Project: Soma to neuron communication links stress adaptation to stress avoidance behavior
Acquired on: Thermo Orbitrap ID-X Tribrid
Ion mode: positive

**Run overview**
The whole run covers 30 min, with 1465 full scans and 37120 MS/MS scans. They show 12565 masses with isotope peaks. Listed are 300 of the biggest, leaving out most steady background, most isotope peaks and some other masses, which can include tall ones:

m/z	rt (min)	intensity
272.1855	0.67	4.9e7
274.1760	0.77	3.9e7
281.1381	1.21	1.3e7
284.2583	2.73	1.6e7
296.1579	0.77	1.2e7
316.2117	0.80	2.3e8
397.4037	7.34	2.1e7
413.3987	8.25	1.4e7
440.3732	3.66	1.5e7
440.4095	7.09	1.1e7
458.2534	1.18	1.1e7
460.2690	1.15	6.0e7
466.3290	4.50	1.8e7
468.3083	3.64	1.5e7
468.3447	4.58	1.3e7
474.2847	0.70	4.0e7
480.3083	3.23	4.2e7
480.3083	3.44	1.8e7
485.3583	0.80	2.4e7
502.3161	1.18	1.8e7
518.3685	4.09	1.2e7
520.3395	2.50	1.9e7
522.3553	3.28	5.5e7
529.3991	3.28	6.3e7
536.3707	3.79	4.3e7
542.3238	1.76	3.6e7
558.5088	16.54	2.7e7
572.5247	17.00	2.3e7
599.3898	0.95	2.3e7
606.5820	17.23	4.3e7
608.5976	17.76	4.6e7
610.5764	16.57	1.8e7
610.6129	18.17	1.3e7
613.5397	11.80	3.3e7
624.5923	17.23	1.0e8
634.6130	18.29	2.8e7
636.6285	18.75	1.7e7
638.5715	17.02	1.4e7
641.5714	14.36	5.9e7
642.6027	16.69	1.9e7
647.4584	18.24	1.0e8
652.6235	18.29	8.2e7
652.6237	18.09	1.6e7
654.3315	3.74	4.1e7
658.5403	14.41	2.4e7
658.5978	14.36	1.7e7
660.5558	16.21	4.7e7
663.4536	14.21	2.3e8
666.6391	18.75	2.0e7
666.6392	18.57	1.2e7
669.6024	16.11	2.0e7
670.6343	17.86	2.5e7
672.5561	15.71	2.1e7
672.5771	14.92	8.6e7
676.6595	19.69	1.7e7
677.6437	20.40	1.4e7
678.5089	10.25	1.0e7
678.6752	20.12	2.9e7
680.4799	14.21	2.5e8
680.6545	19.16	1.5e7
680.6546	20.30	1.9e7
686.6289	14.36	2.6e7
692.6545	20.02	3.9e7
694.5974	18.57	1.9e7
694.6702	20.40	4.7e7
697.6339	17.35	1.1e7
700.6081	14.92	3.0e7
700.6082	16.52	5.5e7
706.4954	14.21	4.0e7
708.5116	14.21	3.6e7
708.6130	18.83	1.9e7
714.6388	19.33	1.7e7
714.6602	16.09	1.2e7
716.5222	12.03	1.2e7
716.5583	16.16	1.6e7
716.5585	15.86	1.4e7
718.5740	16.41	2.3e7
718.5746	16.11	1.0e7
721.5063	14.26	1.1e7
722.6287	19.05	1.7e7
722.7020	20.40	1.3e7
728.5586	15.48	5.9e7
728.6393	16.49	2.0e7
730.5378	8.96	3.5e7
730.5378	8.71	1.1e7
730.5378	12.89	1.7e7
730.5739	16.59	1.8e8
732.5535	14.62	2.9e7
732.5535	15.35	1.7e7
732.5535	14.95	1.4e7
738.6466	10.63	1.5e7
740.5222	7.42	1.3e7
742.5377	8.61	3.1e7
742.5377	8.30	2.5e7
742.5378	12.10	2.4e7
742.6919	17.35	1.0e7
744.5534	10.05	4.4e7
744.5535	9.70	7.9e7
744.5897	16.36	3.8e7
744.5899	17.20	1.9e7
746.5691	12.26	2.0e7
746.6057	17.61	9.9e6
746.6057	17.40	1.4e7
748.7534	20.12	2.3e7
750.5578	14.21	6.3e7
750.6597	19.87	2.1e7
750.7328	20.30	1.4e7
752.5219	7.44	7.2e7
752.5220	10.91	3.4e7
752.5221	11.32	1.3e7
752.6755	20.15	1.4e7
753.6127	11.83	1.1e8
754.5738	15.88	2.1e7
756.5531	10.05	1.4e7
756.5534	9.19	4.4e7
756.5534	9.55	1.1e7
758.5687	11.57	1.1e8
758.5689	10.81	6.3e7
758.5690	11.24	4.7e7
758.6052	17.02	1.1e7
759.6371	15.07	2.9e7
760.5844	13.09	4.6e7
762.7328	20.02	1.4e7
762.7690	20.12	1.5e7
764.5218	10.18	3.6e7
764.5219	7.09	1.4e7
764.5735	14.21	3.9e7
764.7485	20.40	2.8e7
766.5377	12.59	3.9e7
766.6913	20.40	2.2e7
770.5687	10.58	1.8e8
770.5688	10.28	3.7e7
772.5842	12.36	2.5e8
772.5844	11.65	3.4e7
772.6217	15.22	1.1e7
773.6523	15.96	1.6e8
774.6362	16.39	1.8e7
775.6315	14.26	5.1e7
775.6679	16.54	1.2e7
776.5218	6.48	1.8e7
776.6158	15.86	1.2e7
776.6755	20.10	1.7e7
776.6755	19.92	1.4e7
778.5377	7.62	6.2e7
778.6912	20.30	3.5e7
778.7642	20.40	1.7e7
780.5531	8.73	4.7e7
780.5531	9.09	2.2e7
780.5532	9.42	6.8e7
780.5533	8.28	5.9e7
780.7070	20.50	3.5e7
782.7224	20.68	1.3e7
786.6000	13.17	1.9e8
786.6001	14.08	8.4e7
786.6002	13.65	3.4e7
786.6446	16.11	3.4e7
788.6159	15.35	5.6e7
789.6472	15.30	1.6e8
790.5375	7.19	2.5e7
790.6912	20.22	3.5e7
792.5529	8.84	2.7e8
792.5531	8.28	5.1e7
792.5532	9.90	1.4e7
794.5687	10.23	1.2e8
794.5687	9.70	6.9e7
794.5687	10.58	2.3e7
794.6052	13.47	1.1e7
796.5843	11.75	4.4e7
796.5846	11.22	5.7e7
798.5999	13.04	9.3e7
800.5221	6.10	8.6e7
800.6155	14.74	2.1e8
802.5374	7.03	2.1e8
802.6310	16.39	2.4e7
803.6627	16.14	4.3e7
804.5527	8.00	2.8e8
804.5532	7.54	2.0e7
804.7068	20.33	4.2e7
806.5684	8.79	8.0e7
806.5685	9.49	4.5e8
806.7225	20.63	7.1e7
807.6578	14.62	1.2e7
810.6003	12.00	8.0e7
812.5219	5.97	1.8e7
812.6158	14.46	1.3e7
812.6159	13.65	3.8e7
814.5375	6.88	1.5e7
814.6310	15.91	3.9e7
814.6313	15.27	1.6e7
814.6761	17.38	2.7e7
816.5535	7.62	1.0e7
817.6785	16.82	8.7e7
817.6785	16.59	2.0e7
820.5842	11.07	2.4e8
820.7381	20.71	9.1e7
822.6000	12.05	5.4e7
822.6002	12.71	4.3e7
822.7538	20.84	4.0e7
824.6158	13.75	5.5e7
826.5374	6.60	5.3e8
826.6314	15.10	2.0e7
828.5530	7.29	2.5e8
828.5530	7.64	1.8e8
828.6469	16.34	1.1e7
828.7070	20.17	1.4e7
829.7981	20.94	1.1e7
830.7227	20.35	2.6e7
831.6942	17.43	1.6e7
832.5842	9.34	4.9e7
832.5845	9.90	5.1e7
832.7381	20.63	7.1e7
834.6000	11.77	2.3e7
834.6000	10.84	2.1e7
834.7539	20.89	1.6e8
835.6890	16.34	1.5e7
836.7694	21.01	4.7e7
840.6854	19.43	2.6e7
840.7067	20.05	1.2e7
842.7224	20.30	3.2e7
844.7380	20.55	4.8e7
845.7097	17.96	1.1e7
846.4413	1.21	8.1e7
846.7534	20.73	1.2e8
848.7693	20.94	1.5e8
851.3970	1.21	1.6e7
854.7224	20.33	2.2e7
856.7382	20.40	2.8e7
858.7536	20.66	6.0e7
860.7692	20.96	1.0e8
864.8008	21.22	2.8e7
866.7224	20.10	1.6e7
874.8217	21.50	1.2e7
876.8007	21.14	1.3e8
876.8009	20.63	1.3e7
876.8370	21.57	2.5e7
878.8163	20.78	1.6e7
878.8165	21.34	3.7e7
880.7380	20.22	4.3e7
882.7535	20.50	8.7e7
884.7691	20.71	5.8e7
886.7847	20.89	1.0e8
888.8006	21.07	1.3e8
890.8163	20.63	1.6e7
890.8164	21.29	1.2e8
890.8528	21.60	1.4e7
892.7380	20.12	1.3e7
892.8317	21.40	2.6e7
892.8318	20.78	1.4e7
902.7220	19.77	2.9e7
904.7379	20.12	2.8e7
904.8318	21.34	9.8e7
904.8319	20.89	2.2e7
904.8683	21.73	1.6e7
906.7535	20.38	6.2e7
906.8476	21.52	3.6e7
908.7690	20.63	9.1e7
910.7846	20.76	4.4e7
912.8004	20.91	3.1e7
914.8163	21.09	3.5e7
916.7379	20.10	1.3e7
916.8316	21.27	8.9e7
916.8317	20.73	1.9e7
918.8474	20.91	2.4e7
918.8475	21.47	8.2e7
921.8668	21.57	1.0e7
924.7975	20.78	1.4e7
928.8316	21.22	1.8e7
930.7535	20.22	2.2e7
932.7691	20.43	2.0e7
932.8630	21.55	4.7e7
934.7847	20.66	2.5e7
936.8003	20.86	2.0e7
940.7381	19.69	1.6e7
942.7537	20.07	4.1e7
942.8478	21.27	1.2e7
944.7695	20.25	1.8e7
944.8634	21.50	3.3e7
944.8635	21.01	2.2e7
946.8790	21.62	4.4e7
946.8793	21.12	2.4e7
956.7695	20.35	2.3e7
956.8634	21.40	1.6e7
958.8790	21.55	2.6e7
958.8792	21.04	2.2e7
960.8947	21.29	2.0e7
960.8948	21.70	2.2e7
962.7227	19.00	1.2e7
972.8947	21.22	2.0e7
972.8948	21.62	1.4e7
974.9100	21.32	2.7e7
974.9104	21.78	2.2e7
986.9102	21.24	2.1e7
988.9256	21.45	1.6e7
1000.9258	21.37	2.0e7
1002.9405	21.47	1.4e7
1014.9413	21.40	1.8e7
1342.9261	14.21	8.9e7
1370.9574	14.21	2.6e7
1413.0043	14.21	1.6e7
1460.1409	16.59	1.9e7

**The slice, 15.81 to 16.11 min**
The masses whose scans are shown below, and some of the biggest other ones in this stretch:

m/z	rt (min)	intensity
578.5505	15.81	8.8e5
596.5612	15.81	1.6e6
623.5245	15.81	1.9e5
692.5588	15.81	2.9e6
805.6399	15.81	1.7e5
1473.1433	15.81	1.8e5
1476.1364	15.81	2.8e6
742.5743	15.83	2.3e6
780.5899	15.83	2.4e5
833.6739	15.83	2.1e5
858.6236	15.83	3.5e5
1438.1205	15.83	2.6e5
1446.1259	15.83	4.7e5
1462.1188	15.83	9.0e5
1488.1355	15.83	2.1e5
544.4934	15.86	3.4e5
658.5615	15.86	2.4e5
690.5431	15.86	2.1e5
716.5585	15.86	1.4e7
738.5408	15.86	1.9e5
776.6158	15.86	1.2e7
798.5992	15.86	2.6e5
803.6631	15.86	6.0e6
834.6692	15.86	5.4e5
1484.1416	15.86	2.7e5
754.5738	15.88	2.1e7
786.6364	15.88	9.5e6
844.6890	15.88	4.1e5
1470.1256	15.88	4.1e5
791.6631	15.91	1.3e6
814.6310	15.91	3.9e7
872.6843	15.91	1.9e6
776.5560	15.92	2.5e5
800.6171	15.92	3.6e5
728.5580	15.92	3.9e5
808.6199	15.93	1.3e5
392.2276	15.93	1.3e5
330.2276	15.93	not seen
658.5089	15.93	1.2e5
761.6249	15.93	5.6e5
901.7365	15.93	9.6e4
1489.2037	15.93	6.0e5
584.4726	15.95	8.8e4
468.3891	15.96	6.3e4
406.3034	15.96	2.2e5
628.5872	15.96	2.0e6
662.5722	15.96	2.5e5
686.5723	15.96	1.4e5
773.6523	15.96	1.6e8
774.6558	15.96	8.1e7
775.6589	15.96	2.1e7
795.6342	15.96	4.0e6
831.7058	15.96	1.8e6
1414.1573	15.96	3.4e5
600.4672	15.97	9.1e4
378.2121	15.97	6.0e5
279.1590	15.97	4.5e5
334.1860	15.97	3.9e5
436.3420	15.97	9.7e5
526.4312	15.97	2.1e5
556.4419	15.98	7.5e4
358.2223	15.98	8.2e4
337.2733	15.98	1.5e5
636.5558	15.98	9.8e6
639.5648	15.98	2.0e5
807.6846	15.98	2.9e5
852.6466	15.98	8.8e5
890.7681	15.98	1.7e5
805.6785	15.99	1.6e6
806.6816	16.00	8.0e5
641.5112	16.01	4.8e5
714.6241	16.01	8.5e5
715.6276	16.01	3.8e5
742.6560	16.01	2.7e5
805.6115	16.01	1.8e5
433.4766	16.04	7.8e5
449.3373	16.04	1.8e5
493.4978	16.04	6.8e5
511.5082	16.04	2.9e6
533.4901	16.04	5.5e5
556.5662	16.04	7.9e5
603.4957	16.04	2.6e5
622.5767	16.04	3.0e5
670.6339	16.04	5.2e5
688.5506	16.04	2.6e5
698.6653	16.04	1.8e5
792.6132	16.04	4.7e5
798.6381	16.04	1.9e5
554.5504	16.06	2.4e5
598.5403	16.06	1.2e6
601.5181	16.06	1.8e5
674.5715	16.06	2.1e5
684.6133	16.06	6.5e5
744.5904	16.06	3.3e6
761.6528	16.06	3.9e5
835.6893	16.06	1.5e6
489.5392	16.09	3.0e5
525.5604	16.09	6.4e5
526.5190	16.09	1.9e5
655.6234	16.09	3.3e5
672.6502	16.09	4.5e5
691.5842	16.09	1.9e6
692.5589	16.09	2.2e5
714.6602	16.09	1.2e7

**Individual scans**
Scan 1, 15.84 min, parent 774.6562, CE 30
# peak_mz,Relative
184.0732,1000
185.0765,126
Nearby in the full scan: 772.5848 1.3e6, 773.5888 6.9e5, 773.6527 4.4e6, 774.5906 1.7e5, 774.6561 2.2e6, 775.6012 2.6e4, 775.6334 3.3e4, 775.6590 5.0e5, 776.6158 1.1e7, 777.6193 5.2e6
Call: [M+H]+ of SM 39:1;O2, C44H89N2O6P. The selected precursor is its M+1 isotope peak. Confidence 0.90.

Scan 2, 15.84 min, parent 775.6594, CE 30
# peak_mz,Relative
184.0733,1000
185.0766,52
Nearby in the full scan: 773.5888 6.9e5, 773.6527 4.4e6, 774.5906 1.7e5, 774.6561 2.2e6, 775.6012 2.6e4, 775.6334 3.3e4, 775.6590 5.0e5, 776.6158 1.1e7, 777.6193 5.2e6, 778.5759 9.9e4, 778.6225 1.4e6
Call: A weak lead: SM 39:1;O2, C44H89N2O6P, [M+H]+. The selected precursor is its M+2 isotope peak. Confidence 0.65.

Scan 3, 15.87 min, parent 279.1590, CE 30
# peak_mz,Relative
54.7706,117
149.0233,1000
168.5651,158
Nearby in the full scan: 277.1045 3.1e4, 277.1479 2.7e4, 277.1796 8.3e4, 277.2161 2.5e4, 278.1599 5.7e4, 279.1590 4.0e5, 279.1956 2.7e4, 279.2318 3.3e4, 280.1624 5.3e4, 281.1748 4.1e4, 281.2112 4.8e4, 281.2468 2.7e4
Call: The ion is C16H23O4+. Confidence 0.97. Class: Benzene and substituted derivatives. A better scan would help confirm this.
Possible structures for C16H22O4 [M+H]+ (probability): Dibutyl phthalate, CCCCOC(=O)c1ccccc1C(=O)OCCCC: 23%; Octyl hydrogen phthalate, CCCCCCCCOC(=O)c1ccccc1C(=O)O: 5%; Diisobutyl phthalate, CC(C)COC(=O)c1ccccc1C(=O)OCC(C)C: 5%; not listed: 67%
Peak formulas, by exact mass: 149.0233 C8H5O3+ (C8H18O lost)

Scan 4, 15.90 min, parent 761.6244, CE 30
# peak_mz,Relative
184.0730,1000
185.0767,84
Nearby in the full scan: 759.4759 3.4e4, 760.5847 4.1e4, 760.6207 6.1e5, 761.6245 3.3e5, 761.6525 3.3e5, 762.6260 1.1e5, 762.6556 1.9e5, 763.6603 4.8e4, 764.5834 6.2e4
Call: Probably PC O-35:1, C43H86NO7P, as [M+H]+. The selected precursor is its M+1 isotope peak. Confidence 0.86. The spectrum may be mixed.

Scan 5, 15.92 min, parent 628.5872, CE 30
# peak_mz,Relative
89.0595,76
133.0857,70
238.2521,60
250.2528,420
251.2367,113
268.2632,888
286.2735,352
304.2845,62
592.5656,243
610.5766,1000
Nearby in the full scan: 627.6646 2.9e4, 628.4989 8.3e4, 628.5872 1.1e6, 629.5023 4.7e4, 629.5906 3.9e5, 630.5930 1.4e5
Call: C38H78NO5+; most likely C38H77NO5 as [M+H]+. No structure assigned. Confidence 0.98.
Peak formulas, by exact mass: 610.5766 C38H76NO4+ (H2O lost); 592.5656 C38H74NO3+ (2 H2O lost); 304.2845 C17H38NO3+; 286.2735 C17H36NO2+; 268.2632 C17H34NO+; 251.2367 C17H31O+; 250.2528 C17H32N+; 238.2521 C16H32N+

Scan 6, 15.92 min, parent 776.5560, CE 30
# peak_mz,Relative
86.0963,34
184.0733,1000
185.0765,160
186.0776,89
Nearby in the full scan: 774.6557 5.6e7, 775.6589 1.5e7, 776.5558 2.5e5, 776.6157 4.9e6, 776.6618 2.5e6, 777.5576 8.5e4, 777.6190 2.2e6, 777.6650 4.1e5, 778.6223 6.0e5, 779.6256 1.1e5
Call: The ion is C43H80NNaO7P+. Confidence 0.98. Class: Glycerophospholipids. This ion alone may not settle the call.

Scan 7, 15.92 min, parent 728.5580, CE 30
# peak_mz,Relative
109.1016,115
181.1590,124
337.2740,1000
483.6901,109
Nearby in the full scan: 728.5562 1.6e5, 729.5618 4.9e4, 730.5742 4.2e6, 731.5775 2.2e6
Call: The ion is C41H79NO7P+. Confidence 0.96. Class: Glycerophospholipids.
Peak formulas, by exact mass: 337.2740 C21H37O3+; 181.1590 C12H21O+; 109.1016 C8H13+

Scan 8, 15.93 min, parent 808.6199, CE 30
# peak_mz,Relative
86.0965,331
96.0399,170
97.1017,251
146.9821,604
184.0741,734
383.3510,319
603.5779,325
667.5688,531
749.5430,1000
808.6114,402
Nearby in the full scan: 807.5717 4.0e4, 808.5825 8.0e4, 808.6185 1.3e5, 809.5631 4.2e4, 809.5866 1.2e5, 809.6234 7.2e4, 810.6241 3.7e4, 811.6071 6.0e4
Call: Tentative composition C45H88NNaO7P+. Confidence 0.55.
Peak formulas, by exact mass: 808.6114 C45H88NNaO7P+ (precursor); 749.5430 C42H79NaO7P+ (C3H9N lost); 383.3510 C24H47O3+; 146.9821 C2H5NaO4P+; 97.1017 C7H13+; 86.0965 C5H12N+

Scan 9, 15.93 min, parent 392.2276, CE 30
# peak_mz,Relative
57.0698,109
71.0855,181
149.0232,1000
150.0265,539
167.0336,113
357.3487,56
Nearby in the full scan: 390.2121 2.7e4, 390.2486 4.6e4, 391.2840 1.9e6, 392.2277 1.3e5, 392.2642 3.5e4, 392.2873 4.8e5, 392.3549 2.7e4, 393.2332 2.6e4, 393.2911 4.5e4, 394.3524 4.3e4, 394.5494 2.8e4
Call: Tentative composition C18H34NO8+. This spectrum alone may not be enough to confirm it. Confidence 0.73. The spectrum may be mixed.
Peak formulas, by exact mass: 167.0336 C8H7O4+; 149.0232 C8H5O3+; 71.0855 C5H11+; 57.0698 C4H9+

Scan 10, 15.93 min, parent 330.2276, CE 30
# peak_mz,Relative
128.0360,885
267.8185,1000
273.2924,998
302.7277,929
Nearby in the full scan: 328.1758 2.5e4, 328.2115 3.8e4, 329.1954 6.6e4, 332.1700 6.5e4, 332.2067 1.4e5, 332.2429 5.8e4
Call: Tentative composition C17H32NO5+. Much of the strong signal is not assigned to this ion.

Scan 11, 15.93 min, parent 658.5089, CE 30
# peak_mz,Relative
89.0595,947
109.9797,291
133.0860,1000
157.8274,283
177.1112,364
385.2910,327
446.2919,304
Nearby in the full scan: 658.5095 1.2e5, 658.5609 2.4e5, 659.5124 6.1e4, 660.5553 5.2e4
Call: C33H72NO11+; most likely C33H68O11 as [M+NH4]+. No structure assigned. Confidence 0.74. Class: Organooxygen compounds. The spectrum may be mixed.
Possible structures for C33H68O11 [M+NH4]+ (probability): C13-Alcohol-10-ethoxylate, CCCCCCCCCCCCCOCCOCCOCCOCCOCCOCCOCCOCCOCCOCCO: 22%; CCCCCCCCCCCC(C)OCCOCCOCCOCCOCCOCCOCCOCCOCCOCCO: 20%; CC(C)CCCCCCCCCCOCCOCCOCCOCCOCCOCCOCCOCCOCCOCCO: 5%; not listed: 53%
Peak formulas, by exact mass: 177.1112 C8H17O4+; 133.0860 C6H13O3+; 89.0595 C4H9O2+

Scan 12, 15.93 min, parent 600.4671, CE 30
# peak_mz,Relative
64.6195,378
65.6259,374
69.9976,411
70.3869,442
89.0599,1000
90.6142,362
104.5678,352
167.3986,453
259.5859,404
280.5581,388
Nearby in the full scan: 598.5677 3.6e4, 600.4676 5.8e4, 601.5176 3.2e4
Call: The ion is C30H66NO10+. A better scan would help confirm this. Much of the strong signal is not assigned to this ion.

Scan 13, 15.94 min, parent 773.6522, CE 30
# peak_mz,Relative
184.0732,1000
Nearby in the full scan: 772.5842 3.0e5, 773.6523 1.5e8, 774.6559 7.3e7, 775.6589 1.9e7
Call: [M+H]+ of SM 39:1;O2, C44H89N2O6P. Confidence 0.97.
Peak formulas, by exact mass: 184.0732 C5H15NO4P+

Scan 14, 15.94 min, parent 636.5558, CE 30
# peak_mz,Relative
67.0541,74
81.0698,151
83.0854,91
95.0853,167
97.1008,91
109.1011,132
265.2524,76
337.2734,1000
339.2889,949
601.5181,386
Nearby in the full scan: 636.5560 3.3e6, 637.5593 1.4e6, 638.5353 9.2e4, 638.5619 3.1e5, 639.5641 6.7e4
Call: [M+NH4]+ of DG 18:1_18:2, C39H70O5 (rule-based lipid annotation).
Peak formulas, by exact mass: 601.5181 C39H69O4+ (H2O + NH3 lost); 339.2889 C21H39O3+; 337.2734 C21H37O3+; 265.2524 C18H33O+; 109.1011 C8H13+; 97.1008 C7H13+; 95.0853 C7H11+; 83.0854 C6H11+; 81.0698 C6H9+; 67.0541 C5H7+

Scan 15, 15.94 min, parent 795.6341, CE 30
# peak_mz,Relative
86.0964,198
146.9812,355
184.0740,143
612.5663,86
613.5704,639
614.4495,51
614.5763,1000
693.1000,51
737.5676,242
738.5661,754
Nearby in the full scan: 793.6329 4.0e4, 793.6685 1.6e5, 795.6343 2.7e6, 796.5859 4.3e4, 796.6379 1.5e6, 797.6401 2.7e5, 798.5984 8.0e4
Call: Comes out with scan 13, and the two masses fit one molecule, C44H89N2O6P, as [M+H]+ there and [M+Na]+ here. The ion is then C44H89N2NaO6P+.
Peak formulas, by exact mass: 614.4495 C32H66NNaO6P+ (C12H23N lost); 612.5663 C39H75NNaO2+ (C5H14NO4P lost); 146.9812 C2H5NaO4P+; 86.0964 C5H12N+

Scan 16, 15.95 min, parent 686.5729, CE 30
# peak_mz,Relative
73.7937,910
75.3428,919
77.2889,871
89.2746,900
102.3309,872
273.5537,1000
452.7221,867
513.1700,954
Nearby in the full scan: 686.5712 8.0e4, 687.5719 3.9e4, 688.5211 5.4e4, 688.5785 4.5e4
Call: Tentative composition C43H76NO5+. A better scan would help confirm this. Much of the strong signal is not assigned to this ion.

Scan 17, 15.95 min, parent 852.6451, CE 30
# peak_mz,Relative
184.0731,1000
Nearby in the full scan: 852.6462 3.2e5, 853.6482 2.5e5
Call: Tentative composition C49H91NO8P+.
Peak formulas, by exact mass: 184.0731 C5H15NO4P+

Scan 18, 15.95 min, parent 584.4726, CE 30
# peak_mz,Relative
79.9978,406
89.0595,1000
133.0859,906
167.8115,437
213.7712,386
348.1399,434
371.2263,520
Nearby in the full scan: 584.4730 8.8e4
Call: C30H66NO9+; most likely C30H62O9 as [M+NH4]+. No structure assigned. Confidence 0.74.
Possible structures for C30H62O9 [M+NH4]+ (probability): CCCCCCCCCCCCCCOCCOCCOCCOCCOCCOCCOCCOCCO: 42%; not listed: 58%
Peak formulas, by exact mass: 371.2263 C16H35O9+; 133.0859 C6H13O3+; 89.0595 C4H9O2+

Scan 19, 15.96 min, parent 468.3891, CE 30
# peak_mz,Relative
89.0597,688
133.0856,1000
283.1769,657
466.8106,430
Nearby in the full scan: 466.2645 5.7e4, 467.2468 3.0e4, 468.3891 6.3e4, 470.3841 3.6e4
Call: [M+NH4]+ of C24H50O7; a weak lead is Hexaethylene glycol monododecyl ether, CCCCCCCCCCCCOCCOCCOCCOCCOCCOCCO or something close to it. Confidence 0.51.
Possible structures for C24H50O7 [M+NH4]+ (probability): Hexaethylene glycol monododecyl ether, CCCCCCCCCCCCOCCOCCOCCOCCOCCOCCO: 40%; not listed: 60%

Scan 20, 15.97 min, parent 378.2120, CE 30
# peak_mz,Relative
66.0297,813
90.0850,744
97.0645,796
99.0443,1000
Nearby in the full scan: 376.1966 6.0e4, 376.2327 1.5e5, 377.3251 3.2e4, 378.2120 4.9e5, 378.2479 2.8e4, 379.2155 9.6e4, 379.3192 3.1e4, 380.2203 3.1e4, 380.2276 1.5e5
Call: Tentative composition C17H32NO8+. Confidence 0.52.
Peak formulas, by exact mass: 99.0443 C5H7O2+; 97.0645 C6H9O+

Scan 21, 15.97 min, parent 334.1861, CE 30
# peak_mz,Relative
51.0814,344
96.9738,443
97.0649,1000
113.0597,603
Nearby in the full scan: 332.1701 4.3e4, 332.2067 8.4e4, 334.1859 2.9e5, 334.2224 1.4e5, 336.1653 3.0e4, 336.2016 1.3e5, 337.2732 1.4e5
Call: Tentative composition C15H28NO7+. A better scan would help confirm this. Confidence 0.86.
Peak formulas, by exact mass: 113.0597 C6H9O2+; 97.0649 C6H9O+

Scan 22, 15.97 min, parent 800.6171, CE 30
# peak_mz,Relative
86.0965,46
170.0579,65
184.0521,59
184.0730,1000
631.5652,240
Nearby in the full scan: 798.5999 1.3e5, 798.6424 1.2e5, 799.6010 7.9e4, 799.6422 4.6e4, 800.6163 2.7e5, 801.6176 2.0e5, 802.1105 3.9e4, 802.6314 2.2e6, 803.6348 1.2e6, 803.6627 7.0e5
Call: The ion is C45H87NO8P+. Confidence 0.99. Class: Glycerophospholipids.
Peak formulas, by exact mass: 631.5652 C41H75O4+ (C4H12NO4P lost); 184.0730 C5H15NO4P+; 170.0579 C4H13NO4P+; 86.0965 C5H12N+

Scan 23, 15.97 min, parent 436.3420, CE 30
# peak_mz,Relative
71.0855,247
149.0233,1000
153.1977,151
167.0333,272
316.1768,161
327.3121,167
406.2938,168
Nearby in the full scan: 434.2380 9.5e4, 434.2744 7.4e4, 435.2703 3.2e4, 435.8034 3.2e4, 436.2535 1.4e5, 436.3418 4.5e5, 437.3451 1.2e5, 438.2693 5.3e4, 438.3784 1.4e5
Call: C26H46NO4+; most likely C26H42O4 as [M+NH4]+. No structure assigned. Confidence 0.90. Class: Benzene and substituted derivatives.
Possible structures for C26H42O4 [M+NH4]+ (probability): Dinonyl phthalate, CCCCCCCCCOC(=O)c1ccccc1C(=O)OCCCCCCCCC: 11%; Octyl decyl phthalate, CCCCCCCCCCOC(=O)c1ccccc1C(=O)OCCCCCCCC: 5%; 1-O-heptyl 2-O-undecyl benzene-1,2-dicarboxylate, CCCCCCCCCCCOC(=O)c1ccccc1C(=O)OCCCCCCC: 4%; bis(2-ethylheptyl) benzene-1,2-dicarboxylate, CCCCCC(CC)COC(=O)c1ccccc1C(=O)OCC(CC)CCCCC: 3%; not listed: 77%
Peak formulas, by exact mass: 406.2938 C24H40NO4+ (C2H6 lost); 167.0333 C8H7O4+; 149.0233 C8H5O3+; 71.0855 C5H11+

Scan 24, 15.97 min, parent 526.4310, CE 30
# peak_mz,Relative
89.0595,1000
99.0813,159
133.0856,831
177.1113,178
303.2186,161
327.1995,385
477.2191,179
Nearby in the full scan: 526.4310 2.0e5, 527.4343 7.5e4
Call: C27H60NO8+; most likely C27H56O8 as [M+NH4]+. No structure assigned. Confidence 0.96.
Possible structures for C27H56O8 [M+NH4]+ (probability): CCCCCCCCCCCCCOCCOCCOCCOCCOCCOCCOCCO: 19%; CCCCCCCCCCCC(C)OCCOCCOCCOCCOCCOCCOCCO (in silico): 10%; not listed: 71%

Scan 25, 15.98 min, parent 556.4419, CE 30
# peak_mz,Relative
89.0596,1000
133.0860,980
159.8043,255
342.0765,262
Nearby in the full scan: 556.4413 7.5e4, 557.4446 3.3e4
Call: C28H62NO9+; most likely C28H58O9 as [M+NH4]+. No structure assigned. Confidence 0.90. Class: Organooxygen compounds.
Possible structures for C28H58O9 [M+NH4]+ (probability): Octaethylene glycol monododecyl ether, CCCCCCCCCCCCOCCOCCOCCOCCOCCOCCOCCOCCO: 48%; CCCCCCOCCOCCOCCOCCOCCOCCOCCOCCOCCCCCC: 12%; CCCCCCCOCCOCCOCCOCCOCCOCCOCCOCCOCCCCC: 10%; not listed: 30%
Peak formulas, by exact mass: 133.0860 C6H13O3+; 89.0596 C4H9O2+

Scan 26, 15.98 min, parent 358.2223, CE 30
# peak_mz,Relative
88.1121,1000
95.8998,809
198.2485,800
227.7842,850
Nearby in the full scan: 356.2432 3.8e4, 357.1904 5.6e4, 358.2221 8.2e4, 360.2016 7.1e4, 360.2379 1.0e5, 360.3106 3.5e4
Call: Tentative composition C18H32NO6+. Much of the strong signal is not assigned to this ion.

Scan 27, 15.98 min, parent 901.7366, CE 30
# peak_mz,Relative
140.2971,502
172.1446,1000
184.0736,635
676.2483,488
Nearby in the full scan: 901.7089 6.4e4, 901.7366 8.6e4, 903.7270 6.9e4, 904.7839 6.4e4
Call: Tentative composition C51H102N2O8P+.
Peak formulas, by exact mass: 184.0736 C5H15NO4P+

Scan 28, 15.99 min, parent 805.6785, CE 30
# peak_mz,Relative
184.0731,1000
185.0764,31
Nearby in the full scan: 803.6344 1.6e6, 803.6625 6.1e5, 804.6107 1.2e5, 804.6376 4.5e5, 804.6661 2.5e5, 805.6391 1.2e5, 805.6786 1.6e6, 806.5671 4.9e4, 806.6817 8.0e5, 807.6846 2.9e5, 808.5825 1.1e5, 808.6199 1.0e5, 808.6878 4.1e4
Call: Tentative composition C45H94N2O7P+. Confidence 0.74.
Peak formulas, by exact mass: 184.0731 C5H15NO4P+

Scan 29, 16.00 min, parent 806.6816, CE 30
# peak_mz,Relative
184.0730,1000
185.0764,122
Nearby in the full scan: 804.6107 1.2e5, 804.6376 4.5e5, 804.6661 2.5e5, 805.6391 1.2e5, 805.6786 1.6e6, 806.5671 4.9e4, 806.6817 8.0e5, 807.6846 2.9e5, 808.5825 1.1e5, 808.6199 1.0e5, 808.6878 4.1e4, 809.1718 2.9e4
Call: Probably SM 40:0;O3, C45H93N2O7P, as [M+H]+. The selected precursor is its M+1 isotope peak. Confidence 0.78.

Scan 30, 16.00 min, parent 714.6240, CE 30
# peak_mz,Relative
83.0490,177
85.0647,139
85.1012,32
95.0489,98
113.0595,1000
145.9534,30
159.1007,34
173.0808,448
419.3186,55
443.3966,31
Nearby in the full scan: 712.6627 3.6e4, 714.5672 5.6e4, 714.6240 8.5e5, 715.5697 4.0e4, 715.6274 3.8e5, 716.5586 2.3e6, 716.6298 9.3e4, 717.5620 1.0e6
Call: C42H84NO7+; most likely C42H80O7 as [M+NH4]+. No structure assigned. Confidence 0.75.
Peak formulas, by exact mass: 173.0808 C8H13O4+; 113.0595 C6H9O2+; 95.0489 C6H7O+; 85.0647 C5H9O+; 83.0490 C5H7O+

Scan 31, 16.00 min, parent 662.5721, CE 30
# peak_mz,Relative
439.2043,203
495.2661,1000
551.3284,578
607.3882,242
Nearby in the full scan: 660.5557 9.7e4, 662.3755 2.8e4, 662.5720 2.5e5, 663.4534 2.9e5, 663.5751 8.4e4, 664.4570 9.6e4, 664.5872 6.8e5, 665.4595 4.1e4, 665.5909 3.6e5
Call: The ion is C41H76NO5+. Much of the strong signal is not assigned to this ion.

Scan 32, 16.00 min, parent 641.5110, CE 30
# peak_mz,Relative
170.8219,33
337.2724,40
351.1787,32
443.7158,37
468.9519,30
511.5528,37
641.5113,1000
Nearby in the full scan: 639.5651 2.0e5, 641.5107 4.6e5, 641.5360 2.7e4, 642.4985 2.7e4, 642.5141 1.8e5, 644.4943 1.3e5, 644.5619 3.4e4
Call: Comes out with scan 14, and together they fit one molecule, C39H70O5, as [M+NH4]+ there and [M+Na]+ here. The ion is then C39H70NaO5+.

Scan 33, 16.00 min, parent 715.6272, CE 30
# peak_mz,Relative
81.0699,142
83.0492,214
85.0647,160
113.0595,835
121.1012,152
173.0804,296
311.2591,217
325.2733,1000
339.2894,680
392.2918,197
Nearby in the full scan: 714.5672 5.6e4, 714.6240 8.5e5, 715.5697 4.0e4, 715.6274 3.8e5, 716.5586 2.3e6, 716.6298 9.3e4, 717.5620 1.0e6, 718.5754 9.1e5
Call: Tentative composition C42H84NO7+. The selected precursor is its M+1 isotope peak. Confidence 0.73.

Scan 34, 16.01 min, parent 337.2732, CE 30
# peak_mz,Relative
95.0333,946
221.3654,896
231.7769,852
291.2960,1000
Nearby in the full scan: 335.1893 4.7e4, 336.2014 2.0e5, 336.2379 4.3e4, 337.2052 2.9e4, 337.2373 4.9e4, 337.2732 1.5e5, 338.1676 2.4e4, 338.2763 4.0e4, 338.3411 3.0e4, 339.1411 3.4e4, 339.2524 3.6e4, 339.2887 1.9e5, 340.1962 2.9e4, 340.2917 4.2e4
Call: Appears at about the same time as scan 14, which has this ion among its fragments, so it may be a piece formed before the scan. Without that clue: Tentative composition C21H37O3+. Possibly formed in the source. Much of the strong signal is not assigned to this ion.

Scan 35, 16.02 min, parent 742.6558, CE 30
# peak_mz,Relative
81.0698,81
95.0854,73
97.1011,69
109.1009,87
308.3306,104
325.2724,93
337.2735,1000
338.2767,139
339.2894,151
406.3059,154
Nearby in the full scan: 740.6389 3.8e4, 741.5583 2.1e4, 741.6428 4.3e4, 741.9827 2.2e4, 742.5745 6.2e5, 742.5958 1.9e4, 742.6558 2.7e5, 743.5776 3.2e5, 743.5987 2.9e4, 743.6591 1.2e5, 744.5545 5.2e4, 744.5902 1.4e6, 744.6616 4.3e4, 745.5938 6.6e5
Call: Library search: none. Ranked ion formulas (unconfirmed): C44H88NO7+ 0.93. Under C44H88NO7+: fragment formulas: 339.2894 C21H39O3+, 337.2735 C21H37O3+, 325.2724 C20H37O3+, 308.3306 C21H42N+, 109.1009 C8H13+, 97.1011 C7H13+, 95.0854 C7H11+, 81.0698 C6H9+. The spectrum may be mixed.

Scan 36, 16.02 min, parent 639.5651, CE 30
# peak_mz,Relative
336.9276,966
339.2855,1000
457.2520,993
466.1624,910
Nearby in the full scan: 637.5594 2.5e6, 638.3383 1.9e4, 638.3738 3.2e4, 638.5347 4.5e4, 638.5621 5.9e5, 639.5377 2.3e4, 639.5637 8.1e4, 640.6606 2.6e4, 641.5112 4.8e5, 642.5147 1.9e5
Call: Tentative composition C38H75N2O5+. This ion alone may not settle the call. Much of the strong signal is not assigned to this ion.

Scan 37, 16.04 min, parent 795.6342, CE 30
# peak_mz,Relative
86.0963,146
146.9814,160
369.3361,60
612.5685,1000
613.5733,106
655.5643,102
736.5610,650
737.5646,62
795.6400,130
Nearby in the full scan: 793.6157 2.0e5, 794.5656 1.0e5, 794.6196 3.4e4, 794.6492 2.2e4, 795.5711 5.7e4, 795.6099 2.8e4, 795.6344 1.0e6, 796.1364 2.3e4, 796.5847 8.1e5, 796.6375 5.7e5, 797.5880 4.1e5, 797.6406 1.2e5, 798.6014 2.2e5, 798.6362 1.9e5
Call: Appears at about the same time as scan 13, and the two masses fit one molecule, C44H89N2O6P, as [M+H]+ there and [M+Na]+ here. The ion is then C44H89N2NaO6P+.
Peak formulas, by exact mass: 795.6400 C44H89N2NaO6P+ (precursor); 736.5610 C41H80NNaO6P+ (C3H9N lost); 146.9814 C2H5NaO4P+; 86.0963 C5H12N+

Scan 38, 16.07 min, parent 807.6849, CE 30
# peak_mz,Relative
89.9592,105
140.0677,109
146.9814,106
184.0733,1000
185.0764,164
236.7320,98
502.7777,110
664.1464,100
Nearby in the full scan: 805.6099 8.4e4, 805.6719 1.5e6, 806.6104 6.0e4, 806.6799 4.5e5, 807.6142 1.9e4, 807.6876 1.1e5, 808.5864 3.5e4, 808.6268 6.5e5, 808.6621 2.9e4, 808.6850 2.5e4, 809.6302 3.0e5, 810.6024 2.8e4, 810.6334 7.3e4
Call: Tentative composition C45H94N2O7P+. The selected precursor is its M+2 isotope peak. Confidence 0.67.

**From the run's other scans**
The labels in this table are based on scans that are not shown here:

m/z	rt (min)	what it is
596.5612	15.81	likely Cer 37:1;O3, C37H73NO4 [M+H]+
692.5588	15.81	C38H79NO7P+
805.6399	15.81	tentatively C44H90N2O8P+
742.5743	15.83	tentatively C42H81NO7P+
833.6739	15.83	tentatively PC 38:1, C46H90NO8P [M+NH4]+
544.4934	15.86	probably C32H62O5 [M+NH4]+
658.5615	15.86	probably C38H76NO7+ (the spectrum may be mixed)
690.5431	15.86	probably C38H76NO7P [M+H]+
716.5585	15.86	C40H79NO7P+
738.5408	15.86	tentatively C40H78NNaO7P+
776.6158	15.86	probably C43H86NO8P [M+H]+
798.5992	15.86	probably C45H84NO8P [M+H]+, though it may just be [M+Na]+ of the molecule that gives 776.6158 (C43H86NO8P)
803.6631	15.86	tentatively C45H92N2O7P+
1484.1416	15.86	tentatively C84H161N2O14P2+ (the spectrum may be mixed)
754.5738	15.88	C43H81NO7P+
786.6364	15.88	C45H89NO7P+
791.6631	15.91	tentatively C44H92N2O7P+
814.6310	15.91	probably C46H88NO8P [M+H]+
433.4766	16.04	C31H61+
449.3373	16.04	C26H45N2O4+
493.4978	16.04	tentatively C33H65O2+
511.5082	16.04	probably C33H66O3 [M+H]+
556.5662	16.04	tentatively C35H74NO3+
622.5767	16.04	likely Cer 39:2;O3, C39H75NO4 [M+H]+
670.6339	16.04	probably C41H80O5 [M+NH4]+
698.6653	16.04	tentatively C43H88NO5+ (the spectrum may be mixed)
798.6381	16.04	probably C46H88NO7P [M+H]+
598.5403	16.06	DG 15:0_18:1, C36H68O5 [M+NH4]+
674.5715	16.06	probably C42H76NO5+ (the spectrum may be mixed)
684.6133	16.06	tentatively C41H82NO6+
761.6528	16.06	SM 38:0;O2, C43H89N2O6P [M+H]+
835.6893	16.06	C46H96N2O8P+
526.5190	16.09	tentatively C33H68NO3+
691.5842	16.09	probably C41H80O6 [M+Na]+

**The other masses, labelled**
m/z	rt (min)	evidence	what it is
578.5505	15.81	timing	probably [M+H-H2O]+ of the molecule that gives 596.5612 (likely Cer 37:1;O3)
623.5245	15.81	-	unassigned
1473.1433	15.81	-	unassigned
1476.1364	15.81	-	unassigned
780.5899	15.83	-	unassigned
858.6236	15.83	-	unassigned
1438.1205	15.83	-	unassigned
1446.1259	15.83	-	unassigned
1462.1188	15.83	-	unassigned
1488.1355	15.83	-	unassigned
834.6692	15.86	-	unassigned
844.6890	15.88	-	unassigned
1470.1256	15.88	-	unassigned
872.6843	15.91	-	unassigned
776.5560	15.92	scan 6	probably C43H80NNaO7P+
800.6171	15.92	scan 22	C45H87NO8P+
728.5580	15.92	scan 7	C41H79NO7P+
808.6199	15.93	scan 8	tentatively C45H88NNaO7P+
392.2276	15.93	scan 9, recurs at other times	tentatively C18H34NO8+ (the spectrum may be mixed) (perhaps background, or a peak's tail)
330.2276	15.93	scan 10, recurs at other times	tentatively C17H32NO5+ (the spectrum may be mixed) (not in the survey scan, so doubtful) (perhaps background, or a peak's tail)
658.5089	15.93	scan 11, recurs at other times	probably C33H68O11 [M+NH4]+ (the spectrum may be mixed) (perhaps background, or a peak's tail)
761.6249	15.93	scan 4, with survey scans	probably an isotope peak of 760.6209
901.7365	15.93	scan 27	tentatively C51H102N2O8P+
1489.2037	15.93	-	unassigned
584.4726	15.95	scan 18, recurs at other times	probably C30H62O9 [M+NH4]+ (perhaps background, or a peak's tail)
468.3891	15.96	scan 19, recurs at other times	tentatively Hexaethylene glycol monododecyl ether or an isomer, C24H50O7 [M+NH4]+, usually a lab contaminant (perhaps background, or a peak's tail)
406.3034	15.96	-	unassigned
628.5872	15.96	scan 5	probably C38H77NO5 [M+H]+
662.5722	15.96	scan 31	probably C41H76NO5+ (the spectrum may be mixed)
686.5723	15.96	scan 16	tentatively C43H76NO5+ (the spectrum may be mixed)
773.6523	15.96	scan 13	SM 39:1;O2, C44H89N2O6P [M+H]+
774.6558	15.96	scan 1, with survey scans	probably an isotope peak of 773.6523
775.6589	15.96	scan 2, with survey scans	probably an isotope peak of 773.6523
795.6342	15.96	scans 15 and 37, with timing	probably [M+Na]+ of the molecule that gives 773.6523 (SM 39:1;O2)
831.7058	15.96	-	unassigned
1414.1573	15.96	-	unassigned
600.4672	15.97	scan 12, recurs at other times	probably C30H66NO10+ (the spectrum may be mixed) (perhaps background, or a peak's tail)
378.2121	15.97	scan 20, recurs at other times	tentatively C17H32NO8+ (perhaps background, or a peak's tail)
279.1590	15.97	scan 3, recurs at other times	probably C16H23O4+ (perhaps background, or a peak's tail)
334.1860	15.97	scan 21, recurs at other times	tentatively C15H28NO7+ (perhaps background, or a peak's tail)
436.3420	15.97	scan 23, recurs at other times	probably C26H42O4 [M+NH4]+ (perhaps background, or a peak's tail)
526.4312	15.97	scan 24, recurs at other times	probably C27H56O8 [M+NH4]+ (perhaps background, or a peak's tail)
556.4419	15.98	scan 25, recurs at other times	probably C28H58O9 [M+NH4]+ (perhaps background, or a peak's tail)
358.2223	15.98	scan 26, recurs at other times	tentatively C18H32NO6+ (the spectrum may be mixed) (perhaps background, or a peak's tail)
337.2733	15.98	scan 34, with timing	C21H37O3+, probably an in-source fragment of the molecule that gives 636.5558 (DG 18:1_18:2)
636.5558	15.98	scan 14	DG 18:1_18:2, C39H70O5 [M+NH4]+
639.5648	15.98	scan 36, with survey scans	probably an isotope peak of 636.5558, and not the ion that its scan alone suggests
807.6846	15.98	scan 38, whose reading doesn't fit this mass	unassigned
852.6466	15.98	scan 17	tentatively C49H91NO8P+
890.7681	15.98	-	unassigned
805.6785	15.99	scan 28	tentatively C45H94N2O7P+
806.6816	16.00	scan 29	perhaps an isotope peak of C45H94N2O7P+
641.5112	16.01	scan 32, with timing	probably [M+Na]+ of the molecule that gives 636.5558 (DG 18:1_18:2)
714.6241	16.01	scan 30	probably C42H80O7 [M+NH4]+
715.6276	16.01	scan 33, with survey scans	probably an isotope peak of 714.6241
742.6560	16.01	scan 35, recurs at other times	unassigned (perhaps background, or a peak's tail)
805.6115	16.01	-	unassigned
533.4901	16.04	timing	probably [M+Na]+ of the molecule that gives 511.5082 (C33H66O3)
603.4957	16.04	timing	probably [M+Na]+ of the molecule that gives 598.5403 (DG 15:0_18:1)
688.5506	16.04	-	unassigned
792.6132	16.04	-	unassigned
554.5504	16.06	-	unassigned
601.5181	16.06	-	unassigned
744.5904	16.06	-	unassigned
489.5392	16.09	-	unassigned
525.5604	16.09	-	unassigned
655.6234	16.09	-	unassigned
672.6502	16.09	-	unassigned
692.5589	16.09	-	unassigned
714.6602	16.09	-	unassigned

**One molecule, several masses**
- At 15.81 min, 2 masses probably come from one molecule, likely Cer 37:1;O3 (C37H73NO4): 596.5612 [M+H]+ and 578.5505 [M+H-H2O]+.
- At 15.96 min, 2 masses probably come from one molecule, SM 39:1;O2 (C44H89N2O6P): 773.6523 [M+H]+ and 795.6342 [M+Na]+.
- At 15.98 min, 3 masses probably come from one molecule, DG 18:1_18:2 (C39H70O5): 636.5558 [M+NH4]+, 641.5112 [M+Na]+ and 337.2733 fragment.
- At 16.04 min, 2 masses probably come from one molecule, C33H66O3: 511.5082 [M+H]+ and 533.4901 [M+Na]+.
- At 16.06 min, 2 masses probably come from one molecule, DG 15:0_18:1 (C36H68O5): 598.5403 [M+NH4]+ and 603.4957 [M+Na]+.